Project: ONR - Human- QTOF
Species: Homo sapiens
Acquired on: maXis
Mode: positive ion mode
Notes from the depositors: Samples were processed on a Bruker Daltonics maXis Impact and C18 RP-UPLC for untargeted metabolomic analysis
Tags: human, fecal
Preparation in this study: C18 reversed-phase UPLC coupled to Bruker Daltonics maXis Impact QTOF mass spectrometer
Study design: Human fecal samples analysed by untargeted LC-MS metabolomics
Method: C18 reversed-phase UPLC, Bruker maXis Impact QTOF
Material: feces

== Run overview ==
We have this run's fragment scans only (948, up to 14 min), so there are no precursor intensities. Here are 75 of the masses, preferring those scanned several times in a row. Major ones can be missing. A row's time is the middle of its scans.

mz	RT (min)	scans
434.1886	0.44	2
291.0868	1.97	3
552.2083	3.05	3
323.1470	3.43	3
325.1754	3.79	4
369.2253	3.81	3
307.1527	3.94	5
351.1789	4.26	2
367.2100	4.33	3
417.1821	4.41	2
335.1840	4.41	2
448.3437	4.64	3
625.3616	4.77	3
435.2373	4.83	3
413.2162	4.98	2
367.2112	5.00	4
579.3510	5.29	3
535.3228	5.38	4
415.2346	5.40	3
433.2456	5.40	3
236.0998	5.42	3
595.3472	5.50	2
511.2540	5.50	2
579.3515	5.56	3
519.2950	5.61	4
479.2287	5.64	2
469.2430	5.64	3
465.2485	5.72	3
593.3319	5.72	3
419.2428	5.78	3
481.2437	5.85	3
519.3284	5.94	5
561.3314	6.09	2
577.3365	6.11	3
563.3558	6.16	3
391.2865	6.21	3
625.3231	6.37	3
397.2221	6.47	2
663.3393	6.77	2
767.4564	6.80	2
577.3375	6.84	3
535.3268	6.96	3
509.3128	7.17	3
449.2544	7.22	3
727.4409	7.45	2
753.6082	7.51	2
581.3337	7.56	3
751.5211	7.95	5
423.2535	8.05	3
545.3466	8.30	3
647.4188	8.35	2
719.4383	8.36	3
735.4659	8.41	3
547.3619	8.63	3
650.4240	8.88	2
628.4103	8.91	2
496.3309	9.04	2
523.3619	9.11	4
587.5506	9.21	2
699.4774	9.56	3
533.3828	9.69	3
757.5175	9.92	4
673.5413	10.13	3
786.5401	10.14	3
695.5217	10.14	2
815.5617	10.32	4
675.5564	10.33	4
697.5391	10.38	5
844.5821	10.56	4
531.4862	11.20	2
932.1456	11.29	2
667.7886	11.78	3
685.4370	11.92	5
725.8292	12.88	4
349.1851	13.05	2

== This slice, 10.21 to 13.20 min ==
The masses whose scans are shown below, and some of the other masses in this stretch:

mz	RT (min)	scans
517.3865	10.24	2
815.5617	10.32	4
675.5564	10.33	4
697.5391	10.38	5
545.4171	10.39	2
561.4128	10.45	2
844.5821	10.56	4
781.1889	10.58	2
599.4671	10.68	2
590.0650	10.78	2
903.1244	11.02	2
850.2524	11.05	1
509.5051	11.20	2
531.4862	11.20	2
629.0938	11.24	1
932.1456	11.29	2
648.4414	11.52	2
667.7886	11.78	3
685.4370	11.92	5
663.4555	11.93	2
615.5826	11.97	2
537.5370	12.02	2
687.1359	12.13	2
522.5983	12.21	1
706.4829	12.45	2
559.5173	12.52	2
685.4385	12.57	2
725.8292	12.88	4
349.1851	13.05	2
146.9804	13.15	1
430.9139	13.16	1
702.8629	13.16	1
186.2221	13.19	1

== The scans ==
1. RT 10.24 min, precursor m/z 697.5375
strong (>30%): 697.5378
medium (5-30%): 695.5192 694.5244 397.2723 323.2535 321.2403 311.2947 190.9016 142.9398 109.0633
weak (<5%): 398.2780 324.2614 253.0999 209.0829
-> Ion formula probably C42H74NaO6+. A better scan would help confirm this.

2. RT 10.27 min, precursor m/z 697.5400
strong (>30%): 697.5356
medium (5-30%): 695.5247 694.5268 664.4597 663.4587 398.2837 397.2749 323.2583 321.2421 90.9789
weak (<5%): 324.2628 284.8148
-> C42H74NaO6+; most likely C42H74O6 as [M+Na]+. No structure assigned.
Peak formulas, by exact mass: m/z 90.9789 C3NaO2+ | m/z 397.2749 C24H38NaO3+ | m/z 697.5356 precursor
Chance of each structure for C42H74O6 [M+Na]+: 0.14 CCCCCCC(O)CCCCCCCCCCC(=O)OC1CCC2(C)C(CCC3C2CC(O)C2(C)C(C(C)CCC(=O)O)CCC32)C1 (in silico) | 0.04 CCCCCCC(O)CCCCCCCCCCC(=O)OC1CCC2(C)C(C1)CC(O)C1C2CCC2(C)C(C(C)CCC(=O)O)CCC12 (in silico) | 0.82 not listed

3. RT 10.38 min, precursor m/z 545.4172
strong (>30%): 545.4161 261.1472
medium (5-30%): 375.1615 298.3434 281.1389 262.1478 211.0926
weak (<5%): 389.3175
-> C32H58NaO5+; most likely C32H58O5 as [M+Na]+. No structure assigned.
Chance of each structure for C32H58O5 [M+Na]+: 0.04 CCCCCCCCCCCCCCCCCC(=O)OC1CCC(C)C23OC(C)C(CC(O)C12C)C3O (in silico) | 0.03 CCCCCCCCCCCCCCCCCC(=O)OC1CCC(O)C2CC(=O)OC(C)CCCCC12 (in silico) | 0.03 CCCCCCCCCCCCCCCCCOC1OC2OC3(C)CCC4C(C)CCC(C1C)C24OO3 (in silico) | 0.90 not listed

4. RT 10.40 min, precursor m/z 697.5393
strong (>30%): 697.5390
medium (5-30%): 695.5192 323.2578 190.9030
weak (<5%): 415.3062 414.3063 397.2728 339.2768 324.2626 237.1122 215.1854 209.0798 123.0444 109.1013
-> C42H74NaO6+; most likely C42H74O6 as [M+Na]+. No structure assigned.

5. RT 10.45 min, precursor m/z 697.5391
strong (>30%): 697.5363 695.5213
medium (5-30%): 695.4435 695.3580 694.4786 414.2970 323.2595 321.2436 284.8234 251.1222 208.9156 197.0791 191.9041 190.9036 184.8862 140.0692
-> Ion formula probably C42H74NaO6+. A better scan would help confirm this.

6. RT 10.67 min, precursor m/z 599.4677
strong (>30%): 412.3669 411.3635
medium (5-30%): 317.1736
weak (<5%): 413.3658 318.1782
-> C38H63O5+; most likely C38H62O5 as [M+H]+. No structure assigned.
Peak formulas, by exact mass: m/z 317.1736 C19H25O4+ | m/z 411.3635 C29H47O+
Chance of each structure for C38H62O5 [M+H]+: 0.15 CCC(CCC(C)C1CCC2C3C(=O)C=C4CC(OC(=O)CCCCCCCC(=O)O)CCC4(C)C3CCC12C)C(C)C (in silico) | 0.85 not listed

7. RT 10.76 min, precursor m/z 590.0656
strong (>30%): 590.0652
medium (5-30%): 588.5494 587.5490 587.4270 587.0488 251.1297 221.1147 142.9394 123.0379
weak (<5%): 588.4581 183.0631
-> Reads as inorganic or metal-containing ion. A better scan would help confirm this.

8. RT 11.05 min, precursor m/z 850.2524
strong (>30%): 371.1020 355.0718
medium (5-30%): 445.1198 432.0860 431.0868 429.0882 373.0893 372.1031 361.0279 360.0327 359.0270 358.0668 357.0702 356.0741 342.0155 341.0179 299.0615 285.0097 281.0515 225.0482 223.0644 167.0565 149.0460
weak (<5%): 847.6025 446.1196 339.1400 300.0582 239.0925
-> Reads as siloxane background ion.

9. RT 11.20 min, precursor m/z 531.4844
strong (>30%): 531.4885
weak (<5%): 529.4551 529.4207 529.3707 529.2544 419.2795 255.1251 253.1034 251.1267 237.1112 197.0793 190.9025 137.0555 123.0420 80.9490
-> Composition C32H64N2NaO2+; not identified further. This ion alone may not settle the call.

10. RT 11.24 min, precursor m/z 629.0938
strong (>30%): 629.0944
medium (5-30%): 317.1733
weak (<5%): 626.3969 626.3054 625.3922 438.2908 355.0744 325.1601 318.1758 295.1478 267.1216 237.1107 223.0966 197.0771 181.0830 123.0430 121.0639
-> Ranked ion formulas (unconfirmed): C24H25N2O16S+ 0.16.

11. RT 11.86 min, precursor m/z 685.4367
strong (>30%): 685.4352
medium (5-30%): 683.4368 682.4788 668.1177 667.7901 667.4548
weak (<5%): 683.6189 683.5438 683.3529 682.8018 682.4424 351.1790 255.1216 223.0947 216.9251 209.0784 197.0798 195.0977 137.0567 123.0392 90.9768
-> Composition C42H63NaO4P+; not identified further. This ion alone may not settle the call.

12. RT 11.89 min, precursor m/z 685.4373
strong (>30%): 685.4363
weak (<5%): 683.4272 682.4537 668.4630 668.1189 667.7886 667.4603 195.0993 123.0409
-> Composition C42H63NaO4P+; not identified further. This ion alone may not settle the call.

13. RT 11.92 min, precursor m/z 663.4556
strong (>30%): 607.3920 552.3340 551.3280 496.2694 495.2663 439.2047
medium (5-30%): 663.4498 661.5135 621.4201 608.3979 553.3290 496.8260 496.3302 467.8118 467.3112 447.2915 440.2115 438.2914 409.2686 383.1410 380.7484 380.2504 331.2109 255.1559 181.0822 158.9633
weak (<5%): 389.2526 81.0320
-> [M+H]+ of C42H63O4P. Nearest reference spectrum Tris(2,4-di-tert-butylphenyl)phosphate, CC(C)(C)c1ccc(OP(=O)(Oc2ccc(C(C)(C)C)cc2C(C)(C)C)Oc2ccc(C(C)(C)C)cc2C(C)(C)C)c(C(C)(C)C)c1; the fit is partial, so an isomer is as likely.
Peak formulas, by exact mass: m/z 383.1410 C22H24O4P+ | m/z 439.2047 C26H32O4P+ | m/z 495.2663 C30H40O4P+ | m/z 551.3280 C34H48O4P+ | m/z 607.3920 C38H56O4P+ loss of C4H8

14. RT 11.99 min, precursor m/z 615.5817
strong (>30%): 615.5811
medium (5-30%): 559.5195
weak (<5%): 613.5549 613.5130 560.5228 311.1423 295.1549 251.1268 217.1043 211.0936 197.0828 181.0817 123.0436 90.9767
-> [M+Na]+ of C38H76N2O2; a weak lead is CCCCCCCCCCCCCCCCCC(=O)NCCNC(=O)CCCCCCCCCCCCCCCCC or something close to it. This ion alone may not settle the call.
Peak formulas, by exact mass: m/z 559.5195 C34H68N2NaO2+ loss of C4H8 | m/z 615.5811 precursor

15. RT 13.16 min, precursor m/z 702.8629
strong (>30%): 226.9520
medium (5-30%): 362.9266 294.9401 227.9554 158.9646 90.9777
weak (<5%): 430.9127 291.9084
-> Reads as salt cluster ion.

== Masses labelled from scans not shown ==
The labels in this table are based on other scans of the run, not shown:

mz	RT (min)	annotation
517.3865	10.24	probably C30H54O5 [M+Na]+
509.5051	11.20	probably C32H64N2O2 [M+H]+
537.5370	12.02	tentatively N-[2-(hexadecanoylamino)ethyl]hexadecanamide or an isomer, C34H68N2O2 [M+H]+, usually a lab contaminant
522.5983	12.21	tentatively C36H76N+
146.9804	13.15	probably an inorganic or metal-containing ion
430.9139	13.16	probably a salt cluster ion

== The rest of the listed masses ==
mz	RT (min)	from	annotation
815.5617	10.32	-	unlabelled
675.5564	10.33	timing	probably [M+H]+ of the molecule that gives 697.5391 (C42H74O6)
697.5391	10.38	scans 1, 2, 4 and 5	probably C42H74O6 [M+Na]+
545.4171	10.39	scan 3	probably C32H58O5 [M+Na]+
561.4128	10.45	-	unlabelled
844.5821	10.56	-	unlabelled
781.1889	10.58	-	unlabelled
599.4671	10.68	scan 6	probably C38H62O5 [M+H]+
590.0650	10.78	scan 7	probably an inorganic or metal-containing ion
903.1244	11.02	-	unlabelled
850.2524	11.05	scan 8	probably a siloxane background ion
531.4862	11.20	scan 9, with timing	probably [M+Na]+ of the molecule that gives 509.5051 (C32H64N2O2)
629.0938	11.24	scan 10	unlabelled
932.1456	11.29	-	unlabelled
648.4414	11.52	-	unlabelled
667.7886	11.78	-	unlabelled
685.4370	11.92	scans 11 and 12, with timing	probably [M+Na]+ of the molecule that gives 663.4555 (tentatively Tris(2,4-di-tert-butylphenyl)phosphate or an isomer), usually a lab contaminant
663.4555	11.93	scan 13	tentatively Tris(2,4-di-tert-butylphenyl)phosphate or an isomer, C42H63O4P [M+H]+, usually a lab contaminant
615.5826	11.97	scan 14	tentatively CCCCCCCCCCCCCCCCCC(=O)NCCNC(=O)CCCCCCCCCCCCCCCCC or an isomer, C38H76N2O2 [M+Na]+, usually a lab contaminant
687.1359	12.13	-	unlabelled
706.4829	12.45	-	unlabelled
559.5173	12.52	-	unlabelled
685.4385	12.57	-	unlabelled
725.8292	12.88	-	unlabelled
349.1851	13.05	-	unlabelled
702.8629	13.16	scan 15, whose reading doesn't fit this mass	unlabelled
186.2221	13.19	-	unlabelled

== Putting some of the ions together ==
- At 10.38 min, 2 masses probably come from one molecule, C42H74O6: 697.5391 [M+Na]+ and 675.5564 [M+H]+.
- At 11.20 min, 2 masses probably come from one molecule, C32H64N2O2: 509.5051 [M+H]+ and 531.4862 [M+Na]+.
- At 11.93 min, 2 masses probably come from one molecule, tentatively Tris(2,4-di-tert-butylphenyl)phosphate or an isomer (C42H63O4P), usually a lab contaminant: 663.4555 [M+H]+ and 685.4370 [M+Na]+.